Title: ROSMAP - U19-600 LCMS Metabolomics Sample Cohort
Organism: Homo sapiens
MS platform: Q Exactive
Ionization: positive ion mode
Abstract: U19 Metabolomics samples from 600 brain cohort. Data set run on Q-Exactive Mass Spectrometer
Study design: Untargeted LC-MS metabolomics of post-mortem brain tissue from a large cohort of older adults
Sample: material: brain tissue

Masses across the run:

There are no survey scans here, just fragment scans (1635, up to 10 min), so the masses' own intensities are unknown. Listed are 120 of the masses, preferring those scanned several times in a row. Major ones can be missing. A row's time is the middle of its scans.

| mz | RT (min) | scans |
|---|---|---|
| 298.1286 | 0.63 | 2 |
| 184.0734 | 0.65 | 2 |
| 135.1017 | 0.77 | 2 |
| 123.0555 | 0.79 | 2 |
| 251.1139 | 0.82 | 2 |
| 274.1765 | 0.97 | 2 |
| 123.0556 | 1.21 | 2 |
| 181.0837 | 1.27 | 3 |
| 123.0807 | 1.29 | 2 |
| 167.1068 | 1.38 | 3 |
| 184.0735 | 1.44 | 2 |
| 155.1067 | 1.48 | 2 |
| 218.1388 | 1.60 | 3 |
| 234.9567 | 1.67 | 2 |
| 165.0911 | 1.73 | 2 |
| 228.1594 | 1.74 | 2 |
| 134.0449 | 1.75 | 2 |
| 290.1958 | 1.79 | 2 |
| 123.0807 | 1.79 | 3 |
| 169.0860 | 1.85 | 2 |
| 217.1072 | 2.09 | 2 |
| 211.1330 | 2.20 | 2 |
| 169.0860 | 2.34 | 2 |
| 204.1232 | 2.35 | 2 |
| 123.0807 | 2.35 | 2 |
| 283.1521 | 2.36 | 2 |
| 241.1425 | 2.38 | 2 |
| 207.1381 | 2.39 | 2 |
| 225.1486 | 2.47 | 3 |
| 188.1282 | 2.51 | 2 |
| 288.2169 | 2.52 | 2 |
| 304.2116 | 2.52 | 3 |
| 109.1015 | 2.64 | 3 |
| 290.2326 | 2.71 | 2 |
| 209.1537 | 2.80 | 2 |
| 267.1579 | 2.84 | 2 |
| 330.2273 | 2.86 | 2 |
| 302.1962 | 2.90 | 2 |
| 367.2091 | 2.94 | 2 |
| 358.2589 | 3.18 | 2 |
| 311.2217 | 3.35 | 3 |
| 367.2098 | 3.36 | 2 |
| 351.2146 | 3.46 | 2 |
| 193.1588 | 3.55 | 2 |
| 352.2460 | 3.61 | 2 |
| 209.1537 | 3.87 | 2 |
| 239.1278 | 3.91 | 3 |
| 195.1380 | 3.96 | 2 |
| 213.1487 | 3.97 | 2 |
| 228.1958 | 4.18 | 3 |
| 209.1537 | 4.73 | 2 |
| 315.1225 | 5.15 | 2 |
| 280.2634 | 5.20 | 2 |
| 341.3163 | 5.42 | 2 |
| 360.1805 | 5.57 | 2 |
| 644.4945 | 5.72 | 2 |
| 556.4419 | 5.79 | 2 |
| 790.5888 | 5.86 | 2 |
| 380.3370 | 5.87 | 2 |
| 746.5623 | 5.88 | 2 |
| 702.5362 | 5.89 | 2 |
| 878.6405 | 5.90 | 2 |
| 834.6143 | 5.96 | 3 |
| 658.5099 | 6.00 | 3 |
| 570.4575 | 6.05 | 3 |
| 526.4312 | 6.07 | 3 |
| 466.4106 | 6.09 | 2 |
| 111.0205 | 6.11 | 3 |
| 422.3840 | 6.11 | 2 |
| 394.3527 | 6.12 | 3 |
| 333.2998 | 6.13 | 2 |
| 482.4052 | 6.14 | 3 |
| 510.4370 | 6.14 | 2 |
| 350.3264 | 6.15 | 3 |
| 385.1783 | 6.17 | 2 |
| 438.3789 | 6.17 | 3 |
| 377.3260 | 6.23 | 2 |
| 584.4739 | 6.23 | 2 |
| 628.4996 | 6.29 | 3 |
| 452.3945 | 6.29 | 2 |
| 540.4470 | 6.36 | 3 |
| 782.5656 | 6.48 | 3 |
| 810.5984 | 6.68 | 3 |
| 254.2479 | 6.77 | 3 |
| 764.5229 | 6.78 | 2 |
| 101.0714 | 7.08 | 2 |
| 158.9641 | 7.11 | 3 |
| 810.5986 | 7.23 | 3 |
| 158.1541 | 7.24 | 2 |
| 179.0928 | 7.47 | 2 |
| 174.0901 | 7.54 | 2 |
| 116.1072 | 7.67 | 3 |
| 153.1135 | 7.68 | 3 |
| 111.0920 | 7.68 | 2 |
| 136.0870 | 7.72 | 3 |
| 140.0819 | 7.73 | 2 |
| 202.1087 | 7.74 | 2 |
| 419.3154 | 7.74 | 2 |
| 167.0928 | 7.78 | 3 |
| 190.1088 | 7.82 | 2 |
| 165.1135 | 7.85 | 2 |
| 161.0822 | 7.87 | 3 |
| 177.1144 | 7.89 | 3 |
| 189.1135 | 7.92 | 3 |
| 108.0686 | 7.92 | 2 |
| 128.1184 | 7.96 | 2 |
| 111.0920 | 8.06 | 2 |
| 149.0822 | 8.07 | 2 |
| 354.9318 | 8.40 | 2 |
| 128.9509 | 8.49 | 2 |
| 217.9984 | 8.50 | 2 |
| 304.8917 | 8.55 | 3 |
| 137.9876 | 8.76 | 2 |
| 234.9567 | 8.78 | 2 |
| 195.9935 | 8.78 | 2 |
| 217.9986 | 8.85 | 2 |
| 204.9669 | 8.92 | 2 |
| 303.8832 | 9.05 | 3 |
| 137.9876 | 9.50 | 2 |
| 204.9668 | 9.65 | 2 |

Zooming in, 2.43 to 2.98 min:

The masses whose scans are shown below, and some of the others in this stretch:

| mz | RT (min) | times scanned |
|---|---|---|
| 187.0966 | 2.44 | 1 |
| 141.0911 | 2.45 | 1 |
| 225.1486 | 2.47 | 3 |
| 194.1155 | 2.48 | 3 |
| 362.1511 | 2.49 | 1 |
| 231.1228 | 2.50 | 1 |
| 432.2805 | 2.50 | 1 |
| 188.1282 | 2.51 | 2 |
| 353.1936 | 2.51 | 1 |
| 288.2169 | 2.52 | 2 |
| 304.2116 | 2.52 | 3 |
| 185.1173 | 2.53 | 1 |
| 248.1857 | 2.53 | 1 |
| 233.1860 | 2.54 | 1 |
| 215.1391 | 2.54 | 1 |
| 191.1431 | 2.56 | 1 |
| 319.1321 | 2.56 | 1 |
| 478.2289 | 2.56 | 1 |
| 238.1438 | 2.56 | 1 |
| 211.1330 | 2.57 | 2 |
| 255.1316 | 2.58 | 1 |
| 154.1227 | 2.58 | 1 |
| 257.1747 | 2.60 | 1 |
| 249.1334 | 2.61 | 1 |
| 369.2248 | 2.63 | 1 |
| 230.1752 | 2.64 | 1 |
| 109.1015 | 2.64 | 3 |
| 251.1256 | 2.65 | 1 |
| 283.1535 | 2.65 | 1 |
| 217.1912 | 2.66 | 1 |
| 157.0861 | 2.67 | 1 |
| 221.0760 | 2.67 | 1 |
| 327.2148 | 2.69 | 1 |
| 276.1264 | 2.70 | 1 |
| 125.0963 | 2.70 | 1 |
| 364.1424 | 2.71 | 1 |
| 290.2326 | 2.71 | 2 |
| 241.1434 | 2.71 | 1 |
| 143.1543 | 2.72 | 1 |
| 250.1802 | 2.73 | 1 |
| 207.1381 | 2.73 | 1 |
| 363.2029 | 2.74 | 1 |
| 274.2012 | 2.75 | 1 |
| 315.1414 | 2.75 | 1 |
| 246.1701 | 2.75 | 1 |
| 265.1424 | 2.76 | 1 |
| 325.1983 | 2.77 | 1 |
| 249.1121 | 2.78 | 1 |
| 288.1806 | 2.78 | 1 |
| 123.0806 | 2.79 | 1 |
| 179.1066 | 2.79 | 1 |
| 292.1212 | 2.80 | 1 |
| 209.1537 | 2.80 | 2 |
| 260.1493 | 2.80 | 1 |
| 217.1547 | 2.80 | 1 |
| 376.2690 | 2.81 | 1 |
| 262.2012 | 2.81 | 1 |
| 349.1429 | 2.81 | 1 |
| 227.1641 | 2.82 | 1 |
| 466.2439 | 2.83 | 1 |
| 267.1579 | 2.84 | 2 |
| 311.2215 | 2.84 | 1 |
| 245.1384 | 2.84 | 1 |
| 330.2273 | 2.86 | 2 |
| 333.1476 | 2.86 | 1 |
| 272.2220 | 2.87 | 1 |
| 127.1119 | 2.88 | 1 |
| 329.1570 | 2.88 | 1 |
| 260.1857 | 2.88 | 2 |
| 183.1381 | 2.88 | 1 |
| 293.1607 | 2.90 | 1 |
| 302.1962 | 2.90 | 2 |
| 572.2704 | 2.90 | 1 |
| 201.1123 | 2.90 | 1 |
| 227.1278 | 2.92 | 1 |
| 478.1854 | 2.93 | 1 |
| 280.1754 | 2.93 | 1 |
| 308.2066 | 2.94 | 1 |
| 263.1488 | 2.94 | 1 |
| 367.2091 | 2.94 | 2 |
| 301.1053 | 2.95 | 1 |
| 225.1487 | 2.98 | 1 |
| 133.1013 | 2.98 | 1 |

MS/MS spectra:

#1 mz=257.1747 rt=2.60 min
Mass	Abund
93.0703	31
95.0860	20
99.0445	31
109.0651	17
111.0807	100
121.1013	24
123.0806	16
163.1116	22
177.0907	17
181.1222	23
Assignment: Ion formula C14H25O4+; adduct and structure open.
Assigned peaks: m/z 93.0703 C7H9+ (loss of C7H16O4) | m/z 95.0860 C7H11+ (loss of C7H14O4) | m/z 99.0445 C5H7O2+ (loss of C9H18O2) | m/z 109.0651 C7H9O+ (loss of C7H16O3) | m/z 111.0807 C7H11O+ (loss of C7H14O3) | m/z 121.1013 C9H13+ (loss of C5H12O4) | m/z 123.0806 C8H11O+ (loss of C6H14O3) | m/z 163.1116 C11H15O+ | m/z 177.0907 C11H13O2+ | m/z 181.1222 C11H17O2+ (loss of C3H8O2)

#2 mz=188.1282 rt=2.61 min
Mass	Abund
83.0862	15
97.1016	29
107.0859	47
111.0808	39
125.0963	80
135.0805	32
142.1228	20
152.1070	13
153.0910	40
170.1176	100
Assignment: Tentatively 9-amino-9-oxononanoic acid, NC(=O)CCCCCCCC(=O)O (C9H17NO3, [M+H]+). Class: Fatty Acyls.
Assigned peaks: m/z 83.0862 C6H11+ (loss of C3H7NO3) | m/z 97.1016 C7H13+ (loss of C2H5NO3) | m/z 107.0859 C8H11+ | m/z 111.0808 C7H11O+ (loss of C2H7NO2) | m/z 125.0963 C8H13O+ (loss of CH5NO2) | m/z 135.0805 C9H11O+ (loss of 2 H2O + NH3) | m/z 142.1228 C8H16NO+ (loss of CH2O2) | m/z 152.1070 C9H14NO+ (loss of 2 H2O) | m/z 153.0910 C9H13O2+ (loss of H2O + NH3) | m/z 170.1176 C9H16NO2+ (loss of H2O)
Structure candidates for C9H17NO3 [M+H]+, most likely first: 9-amino-9-oxononanoic acid, NC(=O)CCCCCCCC(=O)O: 0.50 | 8-amino-7-oxononanoic acid, CC(N)C(=O)CCCCCC(=O)O: 0.07 | 8-amino-2-methyl-8-oxooctanoic acid, CC(CCCCCC(N)=O)C(=O)O: 0.05 | something else: 0.38

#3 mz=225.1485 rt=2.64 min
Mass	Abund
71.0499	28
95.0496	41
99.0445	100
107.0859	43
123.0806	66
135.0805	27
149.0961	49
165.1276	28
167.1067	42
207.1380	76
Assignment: Ion formula C13H21O3+; adduct and structure open.
Assigned peaks: m/z 71.0499 C4H7O+ (loss of C9H14O2) | m/z 95.0496 C6H7O+ (loss of C7H14O2) | m/z 99.0445 C5H7O2+ (loss of C8H14O) | m/z 107.0859 C8H11+ (loss of C5H10O3) | m/z 123.0806 C8H11O+ (loss of C5H10O2) | m/z 135.0805 C9H11O+ (loss of C4H10O2) | m/z 149.0961 C10H13O+ (loss of C3H8O2) | m/z 165.1276 C11H17O+ (loss of C2H4O2) | m/z 167.1067 C10H15O2+ (loss of C3H6O) | m/z 207.1380 C13H19O2+ (loss of H2O)

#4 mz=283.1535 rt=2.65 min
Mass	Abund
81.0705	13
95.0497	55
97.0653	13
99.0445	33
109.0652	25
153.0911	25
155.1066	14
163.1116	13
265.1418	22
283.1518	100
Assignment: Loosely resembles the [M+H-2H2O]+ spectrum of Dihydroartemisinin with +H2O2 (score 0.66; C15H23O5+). Tentative formulas, best first: C15H23O5+ 0.78. Top candidate: [M+H]+ of C15H22O5. Assuming C15H23O5+: fragments: 163.1116 C11H15O+, 155.1066 C9H15O2+, 153.0911 C9H13O2+, 109.0652 C7H9O+, 99.0445 C5H7O2+, 97.0653 C6H9O+, 95.0497 C6H7O+, 81.0705 C6H9+.

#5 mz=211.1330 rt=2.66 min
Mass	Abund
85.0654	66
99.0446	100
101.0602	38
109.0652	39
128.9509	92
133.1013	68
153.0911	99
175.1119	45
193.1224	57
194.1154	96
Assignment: Likely formula C12H18O3 ([M+H]+, ion C12H19O3+).
Assigned peaks: m/z 85.0654 C5H9O+ (loss of C7H10O2) | m/z 99.0446 C5H7O2+ (loss of C7H12O) | m/z 101.0602 C5H9O2+ (loss of C7H10O) | m/z 109.0652 C7H9O+ (loss of C5H10O2) | m/z 133.1013 C10H13+ (loss of C2H6O3) | m/z 153.0911 C9H13O2+ (loss of C3H6O) | m/z 175.1119 C12H15O+ (loss of 2 H2O) | m/z 193.1224 C12H17O2+ (loss of H2O)

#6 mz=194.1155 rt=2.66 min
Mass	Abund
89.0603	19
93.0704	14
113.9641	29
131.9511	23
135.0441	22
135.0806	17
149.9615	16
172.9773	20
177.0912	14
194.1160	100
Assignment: Low-mass fragments fit 89.0603 C4H9O2+. Often a marker: 89.0603 (polyethylene glycol unit); isomers are possible.

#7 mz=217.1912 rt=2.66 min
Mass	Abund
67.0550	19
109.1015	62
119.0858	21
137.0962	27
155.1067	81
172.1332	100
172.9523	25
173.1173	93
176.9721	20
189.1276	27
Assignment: Ion formula probably C11H25N2O2+. This ion alone may not settle the call. Much of the strong signal is not assigned to this ion.

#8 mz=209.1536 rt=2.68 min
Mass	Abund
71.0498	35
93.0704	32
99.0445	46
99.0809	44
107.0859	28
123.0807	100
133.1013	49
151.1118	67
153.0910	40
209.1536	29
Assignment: Ion formula C13H21O2+; adduct and structure open.
Assigned peaks: m/z 71.0498 C4H7O+ (loss of C9H14O) | m/z 93.0704 C7H9+ (loss of C6H12O2) | m/z 99.0445 C5H7O2+ (loss of C8H14) | m/z 99.0809 C6H11O+ (loss of C7H10O) | m/z 107.0859 C8H11+ (loss of C5H10O2) | m/z 123.0807 C8H11O+ (loss of C5H10O) | m/z 133.1013 C10H13+ (loss of C3H8O2) | m/z 151.1118 C10H15O+ (loss of C3H6O) | m/z 153.0910 C9H13O2+ (loss of C4H8) | m/z 209.1536 precursor

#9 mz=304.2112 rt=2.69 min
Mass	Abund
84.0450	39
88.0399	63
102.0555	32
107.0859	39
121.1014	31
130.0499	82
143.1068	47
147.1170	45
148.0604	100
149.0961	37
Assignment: Ion formula probably C15H30NO5+. This scan alone may not settle the call.
Assigned peaks: m/z 107.0859 C8H11+ | m/z 121.1014 C9H13+ | m/z 143.1068 C8H15O2+ (loss of C7H15NO3) | m/z 147.1170 C11H15+ | m/z 149.0961 C10H13O+

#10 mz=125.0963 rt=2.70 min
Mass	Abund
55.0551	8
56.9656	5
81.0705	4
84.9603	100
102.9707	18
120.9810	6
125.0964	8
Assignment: Likely formula C8H12O ([M+H]+, ion C8H13O+). Much of the strong signal is not assigned to this ion.

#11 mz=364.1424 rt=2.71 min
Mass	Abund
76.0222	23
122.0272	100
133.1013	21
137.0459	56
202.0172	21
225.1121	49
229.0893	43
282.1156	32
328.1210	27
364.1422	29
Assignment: Likely formula C15H25NO7S ([M+H]+, ion C15H26NO7S+).
Assigned peaks: m/z 76.0222 C2H6NS+ | m/z 122.0272 C3H8NO2S+ | m/z 133.1013 C10H13+ | m/z 202.0172 C7H8NO4S+ (loss of C8H18O3) | m/z 225.1121 C12H17O4+ (loss of C3H9NO3S) | m/z 229.0893 C11H17O3S+ (loss of C4H9NO4) | m/z 364.1422 precursor

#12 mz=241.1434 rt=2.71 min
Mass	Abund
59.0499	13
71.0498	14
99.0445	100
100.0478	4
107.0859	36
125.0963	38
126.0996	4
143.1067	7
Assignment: Likely formula C13H20O4 ([M+H]+, ion C13H21O4+).
Assigned peaks: m/z 59.0499 C3H7O+ (loss of C10H14O3) | m/z 71.0498 C4H7O+ (loss of C9H14O3) | m/z 99.0445 C5H7O2+ (loss of C8H14O2) | m/z 107.0859 C8H11+ (loss of C5H10O4) | m/z 125.0963 C8H13O+ (loss of C5H8O3) | m/z 143.1067 C8H15O2+ (loss of C5H6O2)
Structure candidates for C13H20O4 [M+H]+, most likely first: 6,6-dimethylundecane-2,5,7,10-tetrone, CC(=O)CCC(=O)C(C)(C)C(=O)CCC(C)=O (in silico): 0.13 | tridecane-2,5,9,12-tetrone, CC(=O)CCC(=O)CCCC(=O)CCC(C)=O: 0.08 | CC12CCC3(OO1)C(C)(C)CCC(=O)C3(C)O2: 0.03 | something else: 0.76

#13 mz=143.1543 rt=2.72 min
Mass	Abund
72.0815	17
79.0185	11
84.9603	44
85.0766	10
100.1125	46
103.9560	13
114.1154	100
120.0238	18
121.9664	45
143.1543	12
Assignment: Likely formula C8H18N2 ([M+H]+, ion C8H19N2+).
Assigned peaks: m/z 72.0815 C4H10N+ (loss of C4H9N) | m/z 85.0766 C4H9N2+ (loss of C4H10) | m/z 100.1125 C6H14N+ (loss of C2H5N) | m/z 143.1543 precursor

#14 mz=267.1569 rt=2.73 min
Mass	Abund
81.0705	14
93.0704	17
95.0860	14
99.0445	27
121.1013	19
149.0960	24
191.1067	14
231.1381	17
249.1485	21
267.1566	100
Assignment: Likely formula C13H24O4 ([M+Na]+, ion C13H24NaO4+). This scan alone may not settle the call.
Assigned peaks: m/z 81.0705 C6H9+ (loss of C7H15NaO4) | m/z 93.0704 C7H9+ | m/z 95.0860 C7H11+ (loss of C6H13NaO4) | m/z 99.0445 C5H7O2+ (loss of C8H17NaO2) | m/z 121.1013 C9H13+ | m/z 149.0960 C10H13O+ | m/z 267.1566 precursor

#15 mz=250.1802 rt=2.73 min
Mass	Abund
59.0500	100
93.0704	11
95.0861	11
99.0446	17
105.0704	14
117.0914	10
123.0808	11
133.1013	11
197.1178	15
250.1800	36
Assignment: Ion formula C15H24NO2+; adduct and structure open.
Assigned peaks: m/z 59.0500 C3H7O+ (loss of C12H17NO) | m/z 93.0704 C7H9+ (loss of C8H15NO2) | m/z 95.0861 C7H11+ (loss of C8H13NO2) | m/z 99.0446 C5H7O2+ (loss of C10H17N) | m/z 105.0704 C8H9+ (loss of C7H15NO2) | m/z 117.0914 C6H13O2+ (loss of C9H11N) | m/z 123.0808 C8H11O+ (loss of C7H13NO) | m/z 133.1013 C10H13+ (loss of C5H11NO2) | m/z 250.1800 precursor

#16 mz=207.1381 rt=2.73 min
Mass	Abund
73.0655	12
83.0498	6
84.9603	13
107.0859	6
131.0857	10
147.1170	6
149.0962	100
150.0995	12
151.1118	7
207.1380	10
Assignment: Ion formula C13H19O2+; adduct and structure open. Possibly formed in the source.
Assigned peaks: m/z 73.0655 C4H9O+ (loss of C9H10O) | m/z 83.0498 C5H7O+ (loss of C8H12O) | m/z 107.0859 C8H11+ (loss of C5H8O2) | m/z 131.0857 C10H11+ (loss of C3H8O2) | m/z 147.1170 C11H15+ (loss of C2H4O2) | m/z 149.0962 C10H13O+ (loss of C3H6O) | m/z 151.1118 C10H15O+ (loss of C3H4O) | m/z 207.1380 precursor

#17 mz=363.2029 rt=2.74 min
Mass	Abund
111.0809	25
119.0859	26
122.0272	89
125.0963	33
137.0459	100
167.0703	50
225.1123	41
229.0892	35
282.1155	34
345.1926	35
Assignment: Neutral losses: H2O to 345.1926. Low-mass fragments fit 137.0459 C5H5N4O+, 125.0963 C8H13O+, 119.0859 C9H11+, 111.0809 C7H11O+.

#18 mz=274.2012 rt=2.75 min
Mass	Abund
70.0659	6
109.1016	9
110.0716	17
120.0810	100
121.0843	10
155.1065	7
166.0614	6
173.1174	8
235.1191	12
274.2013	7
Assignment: Ion formula probably C14H28NO4+. This scan alone may not settle the call.
Assigned peaks: m/z 70.0659 C4H8N+ | m/z 109.1016 C8H13+ (loss of C6H15NO4) | m/z 120.0810 C8H10N+ | m/z 155.1065 C9H15O2+ (loss of C5H13NO2) | m/z 173.1174 C9H17O3+ (loss of C5H11NO) | m/z 274.2013 precursor

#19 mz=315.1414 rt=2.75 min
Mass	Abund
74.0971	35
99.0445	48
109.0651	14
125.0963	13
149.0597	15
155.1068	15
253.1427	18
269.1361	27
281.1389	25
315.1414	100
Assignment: Tentatively the lipid MG 10:1;O3 (C13H24O7, [M+Na]+). This ion alone may not settle the call.
Assigned peaks: m/z 99.0445 C5H7O2+ | m/z 109.0651 C7H9O+ | m/z 125.0963 C8H13O+ (loss of C5H11NaO6) | m/z 149.0597 C9H9O2+ | m/z 155.1068 C9H15O2+ (loss of C4H9NaO5) | m/z 253.1427 C12H22NaO4+ (loss of CH2O3) | m/z 269.1361 C12H22NaO5+ (loss of CH2O2) | m/z 315.1414 precursor

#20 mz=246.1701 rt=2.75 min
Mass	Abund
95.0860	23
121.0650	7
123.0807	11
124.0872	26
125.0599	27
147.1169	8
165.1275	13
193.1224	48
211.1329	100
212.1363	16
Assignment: Likely formula C12H20O4 ([M+NH4]+, ion C12H24NO4+).
Assigned peaks: m/z 95.0860 C7H11+ (loss of C5H13NO4) | m/z 121.0650 C8H9O+ | m/z 123.0807 C8H11O+ | m/z 125.0599 C7H9O2+ | m/z 147.1169 C11H15+ | m/z 165.1275 C11H17O+ | m/z 193.1224 C12H17O2+ (loss of 2 H2O + NH3) | m/z 211.1329 C12H19O3+ (loss of H2O + NH3)

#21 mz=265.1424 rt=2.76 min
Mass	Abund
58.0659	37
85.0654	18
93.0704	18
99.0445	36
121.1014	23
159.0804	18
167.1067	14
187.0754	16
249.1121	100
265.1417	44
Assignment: Low-mass fragments fit 159.0804 C11H11O+, 121.1014 C9H13+, 99.0445 C5H7O2+, 93.0704 C7H9+, 85.0654 C5H9O+.

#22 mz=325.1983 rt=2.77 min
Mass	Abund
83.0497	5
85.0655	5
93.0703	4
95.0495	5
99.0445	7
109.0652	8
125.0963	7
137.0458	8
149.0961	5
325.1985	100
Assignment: Low-mass fragments fit 137.0458 C5H5N4O+, 125.0963 C8H13O+, 109.0652 C7H9O+, 99.0445 C5H7O2+, 95.0495 C6H7O+, 93.0703 C7H9+, 85.0655 C5H9O+, 83.0497 C5H7O+.

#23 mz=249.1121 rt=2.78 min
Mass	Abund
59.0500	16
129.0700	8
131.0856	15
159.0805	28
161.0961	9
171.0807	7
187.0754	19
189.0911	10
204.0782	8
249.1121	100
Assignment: Ion formula C14H17O4+; adduct and structure open.
Assigned peaks: m/z 59.0500 C3H7O+ (loss of C11H10O3) | m/z 129.0700 C10H9+ (loss of C4H8O4) | m/z 131.0856 C10H11+ (loss of C4H6O4) | m/z 159.0805 C11H11O+ (loss of C3H6O3) | m/z 161.0961 C11H13O+ (loss of C3H4O3) | m/z 171.0807 C12H11O+ (loss of C2H6O3) | m/z 187.0754 C12H11O2+ (loss of C2H6O2) | m/z 189.0911 C12H13O2+ (loss of C2H4O2) | m/z 204.0782 C12H12O3+• | m/z 249.1121 precursor

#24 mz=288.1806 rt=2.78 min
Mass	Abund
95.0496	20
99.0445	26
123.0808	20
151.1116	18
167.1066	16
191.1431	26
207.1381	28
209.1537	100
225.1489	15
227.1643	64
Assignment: Ion formula C14H26NO5+; adduct and structure open.
Assigned peaks: m/z 95.0496 C6H7O+ (loss of C8H19NO4) | m/z 99.0445 C5H7O2+ (loss of C9H19NO3) | m/z 123.0808 C8H11O+ (loss of C6H15NO4) | m/z 151.1116 C10H15O+ (loss of C4H11NO4) | m/z 167.1066 C10H15O2+ (loss of C4H11NO3) | m/z 191.1431 C13H19O+ | m/z 207.1381 C13H19O2+ | m/z 209.1537 C13H21O2+ (loss of CH5NO3) | m/z 225.1489 C13H21O3+ (loss of CH5NO2) | m/z 227.1643 C13H23O3+ (loss of CH3NO2)

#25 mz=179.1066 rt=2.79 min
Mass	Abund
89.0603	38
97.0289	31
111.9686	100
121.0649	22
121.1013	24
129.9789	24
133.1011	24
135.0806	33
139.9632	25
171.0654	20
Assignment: Ion formula C11H15O2+; adduct and structure open.
Assigned peaks: m/z 97.0289 C5H5O2+ (loss of C6H10) | m/z 121.0649 C8H9O+ (loss of C3H6O) | m/z 121.1013 C9H13+ (loss of C2H2O2) | m/z 133.1011 C10H13+ (loss of CH2O2) | m/z 135.0806 C9H11O+ (loss of C2H4O)

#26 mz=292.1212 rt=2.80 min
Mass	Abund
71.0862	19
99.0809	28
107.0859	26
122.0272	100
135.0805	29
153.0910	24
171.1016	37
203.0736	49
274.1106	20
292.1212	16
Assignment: Likely formula C12H21NO5S ([M+H]+, ion C12H22NO5S+). Class: Carboxylic acids and derivatives.
Assigned peaks: m/z 71.0862 C5H11+ | m/z 99.0809 C6H11O+ (loss of C6H11NO4S) | m/z 107.0859 C8H11+ (loss of C4H11NO5S) | m/z 122.0272 C3H8NO2S+ (loss of C9H14O3) | m/z 135.0805 C9H11O+ | m/z 153.0910 C9H13O2+ (loss of C3H9NO3S) | m/z 171.1016 C9H15O3+ (loss of C3H7NO2S) | m/z 203.0736 C9H15O3S+ (loss of C3H7NO2) | m/z 274.1106 C12H20NO4S+ (loss of H2O) | m/z 292.1212 precursor

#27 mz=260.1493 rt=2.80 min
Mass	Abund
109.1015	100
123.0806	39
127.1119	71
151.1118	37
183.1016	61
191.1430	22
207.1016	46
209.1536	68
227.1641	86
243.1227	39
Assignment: Likely formula C12H18O5 ([M+NH4]+, ion C12H22NO5+).
Assigned peaks: m/z 109.1015 C8H13+ (loss of C4H9NO5) | m/z 123.0806 C8H11O+ (loss of C4H11NO4) | m/z 127.1119 C8H15O+ (loss of C4H7NO4) | m/z 151.1118 C10H15O+ (loss of C2H7NO4) | m/z 183.1016 C10H15O3+ (loss of C2H7NO2) | m/z 207.1016 C12H15O3+ (loss of 2 H2O + NH3) | m/z 243.1227 C12H19O5+ (loss of NH3)

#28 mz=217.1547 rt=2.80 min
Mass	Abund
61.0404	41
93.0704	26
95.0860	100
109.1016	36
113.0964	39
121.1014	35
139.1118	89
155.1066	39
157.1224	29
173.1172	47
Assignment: Likely formula C10H20N2O3 ([M+H]+, ion C10H21N2O3+). This scan alone may not settle the call.
Assigned peaks: m/z 93.0704 C7H9+ | m/z 95.0860 C7H11+ (loss of C3H10N2O3) | m/z 109.1016 C8H13+ (loss of C2H8N2O3) | m/z 113.0964 C7H13O+ (loss of C3H8N2O2) | m/z 121.1014 C9H13+ | m/z 139.1118 C9H15O+ (loss of CH6N2O2) | m/z 155.1066 C9H15O2+ (loss of CH6N2O) | m/z 157.1224 C9H17O2+ (loss of CH4N2O) | m/z 173.1172 C9H17O3+ (loss of CH4N2)

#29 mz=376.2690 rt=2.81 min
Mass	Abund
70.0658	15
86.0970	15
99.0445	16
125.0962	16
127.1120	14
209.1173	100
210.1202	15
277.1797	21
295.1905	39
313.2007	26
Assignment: Tentative formulas, best first: C19H38NO6+ 0.45. Low-mass fragments fit 127.1120 C8H15O+, 125.0962 C8H13O+, 99.0445 C5H7O2+, 86.0970 C5H12N+.

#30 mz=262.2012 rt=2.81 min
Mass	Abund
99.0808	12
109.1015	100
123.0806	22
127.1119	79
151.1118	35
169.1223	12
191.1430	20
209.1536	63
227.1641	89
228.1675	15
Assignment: Likely formula C13H24O4 ([M+NH4]+, ion C13H28NO4+).
Assigned peaks: m/z 99.0808 C6H11O+ (loss of C7H17NO3) | m/z 109.1015 C8H13+ | m/z 123.0806 C8H11O+ | m/z 127.1119 C8H15O+ (loss of C5H13NO3) | m/z 151.1118 C10H15O+ | m/z 169.1223 C10H17O2+ | m/z 191.1430 C13H19O+ | m/z 209.1536 C13H21O2+ (loss of 2 H2O + NH3) | m/z 227.1641 C13H23O3+ (loss of H2O + NH3)
Structure candidates for C13H24O4 [M+NH4]+, most likely first: CC(=O)CCC(O)C1(C)CCC(C(C)(C)O)O1: 0.11 | something else: 0.89

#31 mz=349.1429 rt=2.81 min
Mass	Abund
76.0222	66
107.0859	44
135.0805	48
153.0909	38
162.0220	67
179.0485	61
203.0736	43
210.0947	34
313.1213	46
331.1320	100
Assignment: Likely formula C14H24N2O6S ([M+H]+, ion C14H25N2O6S+). Class: Carboxylic acids and derivatives.
Assigned peaks: m/z 76.0222 C2H6NS+ | m/z 107.0859 C8H11+ | m/z 135.0805 C9H11O+ | m/z 153.0909 C9H13O2+ (loss of C5H12N2O4S) | m/z 162.0220 C5H8NO3S+ (loss of C9H17NO3) | m/z 179.0485 C5H11N2O3S+ (loss of C9H14O3) | m/z 203.0736 C9H15O3S+ (loss of C5H10N2O3) | m/z 210.0947 C11H16NOS+ (loss of C3H9NO5)
Structure candidates for C14H24N2O6S [M+H]+, most likely first: CCCCCC(=O)C(CC(=O)O)SCC(N)C(=O)NCC(=O)O (in silico): 0.10 | something else: 0.90

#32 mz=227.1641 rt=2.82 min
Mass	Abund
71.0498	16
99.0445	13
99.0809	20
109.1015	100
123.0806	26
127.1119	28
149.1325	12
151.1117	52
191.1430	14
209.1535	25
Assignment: Comes out with scan 30, and together they fit one molecule, C13H24O4, as [M+NH4]+ there and [M+H-H2O]+ here. So this ion is probably C13H23O3+.
Assigned peaks: m/z 71.0498 C4H7O+ (loss of C9H16O2) | m/z 99.0445 C5H7O2+ (loss of C8H16O) | m/z 109.1015 C8H13+ (loss of C5H10O3) | m/z 123.0806 C8H11O+ (loss of C5H12O2) | m/z 127.1119 C8H15O+ (loss of C5H8O2) | m/z 149.1325 C11H17+ (loss of C2H6O3) | m/z 151.1117 C10H15O+ (loss of C3H8O2) | m/z 191.1430 C13H19O+ (loss of 2 H2O) | m/z 209.1535 C13H21O2+ (loss of H2O)

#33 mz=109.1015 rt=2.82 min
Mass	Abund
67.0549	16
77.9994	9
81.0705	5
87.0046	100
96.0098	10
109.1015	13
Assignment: Ion formula C8H13+; adduct and structure open. This scan alone may not settle the call. Much of the strong signal is not assigned to this ion.

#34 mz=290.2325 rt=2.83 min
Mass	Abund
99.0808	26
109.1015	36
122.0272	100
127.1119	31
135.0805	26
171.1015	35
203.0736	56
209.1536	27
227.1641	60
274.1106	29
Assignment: Likely formula C15H28O4 ([M+NH4]+, ion C15H32NO4+).
Assigned peaks: m/z 99.0808 C6H11O+ (loss of C9H21NO3) | m/z 109.1015 C8H13+ | m/z 127.1119 C8H15O+ (loss of C7H17NO3) | m/z 135.0805 C9H11O+ | m/z 209.1536 C13H21O2+ | m/z 227.1641 C13H23O3+

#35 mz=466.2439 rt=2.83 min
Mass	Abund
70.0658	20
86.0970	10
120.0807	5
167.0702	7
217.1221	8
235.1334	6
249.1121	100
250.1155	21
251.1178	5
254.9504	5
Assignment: Ion formula probably C24H36NO8+. This scan alone may not settle the call.
Assigned peaks: m/z 167.0702 C9H11O3+ | m/z 217.1221 C14H17O2+ | m/z 235.1334 C14H19O3+ | m/z 249.1121 C14H17O4+

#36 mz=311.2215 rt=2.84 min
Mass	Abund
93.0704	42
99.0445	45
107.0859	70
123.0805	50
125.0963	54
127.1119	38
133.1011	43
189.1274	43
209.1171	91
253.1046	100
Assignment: Ion formula C18H31O4+; adduct and structure open.
Assigned peaks: m/z 93.0704 C7H9+ | m/z 99.0445 C5H7O2+ | m/z 107.0859 C8H11+ | m/z 123.0805 C8H11O+ (loss of C10H20O3) | m/z 125.0963 C8H13O+ (loss of C10H18O3) | m/z 127.1119 C8H15O+ (loss of C10H16O3) | m/z 133.1011 C10H13+ (loss of C8H18O4) | m/z 209.1171 C12H17O3+ (loss of C6H14O)

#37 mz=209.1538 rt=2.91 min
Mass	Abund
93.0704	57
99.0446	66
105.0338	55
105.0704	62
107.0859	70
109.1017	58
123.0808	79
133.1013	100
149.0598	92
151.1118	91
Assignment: Comes out with scan 30, and the two masses fit one molecule, C13H24O4, as [M+NH4]+ there and [M+H-2H2O]+ here. So this ion is probably C13H21O2+.
Assigned peaks: m/z 93.0704 C7H9+ (loss of C6H12O2) | m/z 99.0446 C5H7O2+ (loss of C8H14) | m/z 105.0338 C7H5O+ | m/z 105.0704 C8H9+ (loss of C5H12O2) | m/z 107.0859 C8H11+ (loss of C5H10O2) | m/z 109.1017 C8H13+ (loss of C5H8O2) | m/z 123.0808 C8H11O+ (loss of C5H10O) | m/z 133.1013 C10H13+ (loss of C3H8O2) | m/z 151.1118 C10H15O+ (loss of C3H6O)
Structure candidates for C13H20O2 [M+H]+, most likely first: CC(=O)C=CC12OC1(C)CCCC2(C)C: 0.22 | 3,5,5-trimethyl-4-(3-oxobutyl)cyclohex-2-en-1-one, CC(=O)CCC1C(C)=CC(=O)CC1(C)C: 0.09 | something else: 0.69

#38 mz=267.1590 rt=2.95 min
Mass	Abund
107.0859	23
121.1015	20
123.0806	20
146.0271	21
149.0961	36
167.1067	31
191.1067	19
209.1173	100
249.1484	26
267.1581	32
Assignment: Ion formula C15H23O4+; adduct and structure open.
Assigned peaks: m/z 107.0859 C8H11+ (loss of C7H12O4) | m/z 121.1015 C9H13+ (loss of C6H10O4) | m/z 123.0806 C8H11O+ (loss of C7H12O3) | m/z 149.0961 C10H13O+ (loss of C5H10O3) | m/z 167.1067 C10H15O2+ (loss of C5H8O2) | m/z 191.1067 C12H15O2+ (loss of C3H8O2) | m/z 209.1173 C12H17O3+ (loss of C3H6O) | m/z 249.1484 C15H21O3+ (loss of H2O) | m/z 267.1581 precursor

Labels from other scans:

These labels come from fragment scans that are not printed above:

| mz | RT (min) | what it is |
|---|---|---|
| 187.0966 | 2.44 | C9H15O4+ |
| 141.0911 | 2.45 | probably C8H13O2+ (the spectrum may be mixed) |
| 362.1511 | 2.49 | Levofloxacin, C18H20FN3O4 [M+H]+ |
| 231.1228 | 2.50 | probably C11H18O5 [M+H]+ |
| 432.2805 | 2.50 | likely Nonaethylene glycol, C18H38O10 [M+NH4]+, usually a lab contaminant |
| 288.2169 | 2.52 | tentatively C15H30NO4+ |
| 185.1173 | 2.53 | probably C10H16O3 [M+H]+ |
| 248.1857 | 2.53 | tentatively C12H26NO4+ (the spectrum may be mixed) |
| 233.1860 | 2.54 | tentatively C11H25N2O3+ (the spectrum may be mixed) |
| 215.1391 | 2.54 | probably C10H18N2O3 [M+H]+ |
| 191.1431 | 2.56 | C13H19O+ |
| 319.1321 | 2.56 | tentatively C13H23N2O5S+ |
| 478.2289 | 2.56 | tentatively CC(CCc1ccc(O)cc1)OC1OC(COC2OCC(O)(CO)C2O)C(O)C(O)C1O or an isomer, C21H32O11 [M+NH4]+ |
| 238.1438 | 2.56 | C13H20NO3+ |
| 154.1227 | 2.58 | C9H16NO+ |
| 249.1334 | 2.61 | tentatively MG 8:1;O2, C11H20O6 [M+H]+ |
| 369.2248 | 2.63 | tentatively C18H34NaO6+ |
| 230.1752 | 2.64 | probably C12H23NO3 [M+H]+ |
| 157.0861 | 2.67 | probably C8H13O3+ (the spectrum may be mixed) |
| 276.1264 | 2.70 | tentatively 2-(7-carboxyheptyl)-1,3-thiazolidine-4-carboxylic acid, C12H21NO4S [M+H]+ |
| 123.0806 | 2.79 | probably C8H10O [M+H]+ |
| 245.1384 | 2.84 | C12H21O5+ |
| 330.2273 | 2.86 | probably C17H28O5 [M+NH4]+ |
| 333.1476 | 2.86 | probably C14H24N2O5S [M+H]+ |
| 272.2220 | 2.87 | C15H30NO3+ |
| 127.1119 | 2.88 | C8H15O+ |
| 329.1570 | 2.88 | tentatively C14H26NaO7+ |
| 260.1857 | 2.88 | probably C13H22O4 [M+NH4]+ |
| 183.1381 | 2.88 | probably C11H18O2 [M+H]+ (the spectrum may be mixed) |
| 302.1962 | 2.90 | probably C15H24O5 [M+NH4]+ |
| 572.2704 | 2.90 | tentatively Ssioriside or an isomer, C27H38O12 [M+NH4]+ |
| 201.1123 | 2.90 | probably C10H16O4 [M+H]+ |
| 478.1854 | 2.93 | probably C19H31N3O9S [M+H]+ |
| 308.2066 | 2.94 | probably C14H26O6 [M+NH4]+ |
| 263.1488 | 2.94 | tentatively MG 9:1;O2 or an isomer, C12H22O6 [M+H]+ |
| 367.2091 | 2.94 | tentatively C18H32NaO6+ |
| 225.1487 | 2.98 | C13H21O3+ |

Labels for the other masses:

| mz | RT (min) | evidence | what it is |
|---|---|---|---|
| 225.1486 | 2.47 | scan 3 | C13H21O3+ |
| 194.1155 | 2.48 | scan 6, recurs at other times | no label (perhaps background, or a peak's tail) |
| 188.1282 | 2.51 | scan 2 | tentatively 9-amino-9-oxononanoic acid, C9H17NO3 [M+H]+ |
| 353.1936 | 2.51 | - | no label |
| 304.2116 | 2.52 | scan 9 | tentatively C15H30NO5+ |
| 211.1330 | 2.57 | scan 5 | probably C12H18O3 [M+H]+ |
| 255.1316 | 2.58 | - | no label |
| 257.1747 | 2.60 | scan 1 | C14H25O4+ |
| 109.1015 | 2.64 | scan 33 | probably C8H13+ (the spectrum may be mixed) |
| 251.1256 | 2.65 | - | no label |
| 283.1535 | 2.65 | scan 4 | no label |
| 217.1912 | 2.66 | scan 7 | tentatively C11H25N2O2+ (the spectrum may be mixed) |
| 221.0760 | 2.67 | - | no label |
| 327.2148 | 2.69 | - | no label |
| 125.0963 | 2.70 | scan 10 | probably C8H12O [M+H]+ (the spectrum may be mixed) |
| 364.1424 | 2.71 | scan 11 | probably C15H25NO7S [M+H]+ |
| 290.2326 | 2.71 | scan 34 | probably C15H28O4 [M+NH4]+ |
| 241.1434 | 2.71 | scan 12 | probably C13H20O4 [M+H]+ |
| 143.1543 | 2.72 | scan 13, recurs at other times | probably C8H18N2 [M+H]+ (perhaps background, or a peak's tail) |
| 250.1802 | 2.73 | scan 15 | C15H24NO2+ |
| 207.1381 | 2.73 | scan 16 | C13H19O2+ |
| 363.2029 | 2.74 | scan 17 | no label |
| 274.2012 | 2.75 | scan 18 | tentatively C14H28NO4+ |
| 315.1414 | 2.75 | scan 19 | tentatively MG 10:1;O3, C13H24O7 [M+Na]+ |
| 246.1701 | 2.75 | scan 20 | probably C12H20O4 [M+NH4]+ |
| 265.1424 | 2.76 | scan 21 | no label |
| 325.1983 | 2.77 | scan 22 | no label |
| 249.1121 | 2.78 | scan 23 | C14H17O4+ |
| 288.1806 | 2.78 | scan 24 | C14H26NO5+ |
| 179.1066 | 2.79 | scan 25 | C11H15O2+ |
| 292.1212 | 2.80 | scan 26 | probably C12H21NO5S [M+H]+ |
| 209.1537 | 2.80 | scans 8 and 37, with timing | probably [M+H-2H2O]+ of the molecule that gives 262.2012 (C13H24O4) |
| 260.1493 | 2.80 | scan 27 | probably C12H18O5 [M+NH4]+ |
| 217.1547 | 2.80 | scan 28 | probably C10H20N2O3 [M+H]+ |
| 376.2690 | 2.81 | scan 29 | no label |
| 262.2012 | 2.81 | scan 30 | probably C13H24O4 [M+NH4]+ |
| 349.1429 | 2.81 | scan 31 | probably C14H24N2O6S [M+H]+ |
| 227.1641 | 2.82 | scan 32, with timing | probably [M+H-H2O]+ of the molecule that gives 262.2012 (C13H24O4) |
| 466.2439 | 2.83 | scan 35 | tentatively C24H36NO8+ |
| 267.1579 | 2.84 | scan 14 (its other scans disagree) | probably C13H24O4 [M+Na]+ |
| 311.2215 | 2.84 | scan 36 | C18H31O4+ |
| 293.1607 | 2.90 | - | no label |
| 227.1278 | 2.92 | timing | probably [M+H-2H2O]+ of the molecule that gives 263.1488 (tentatively MG 9:1;O2 or an isomer) |
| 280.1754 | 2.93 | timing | probably [M+NH4]+ of the molecule that gives 263.1488 (tentatively MG 9:1;O2 or an isomer) |
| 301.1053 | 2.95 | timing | probably [M+K]+ of the molecule that gives 263.1488 (tentatively MG 9:1;O2 or an isomer) |
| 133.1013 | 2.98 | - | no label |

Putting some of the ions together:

- At 2.81 min, 3 masses probably come from one molecule, C13H24O4: 262.2012 [M+NH4]+, 227.1641 [M+H-H2O]+ and 209.1537 [M+H-2H2O]+.
- At 2.94 min, 4 masses probably come from one molecule, tentatively MG 9:1;O2 or an isomer (C12H22O6): 263.1488 [M+H]+, 280.1754 [M+NH4]+, 301.1053 [M+K]+ and 227.1278 [M+H-2H2O]+.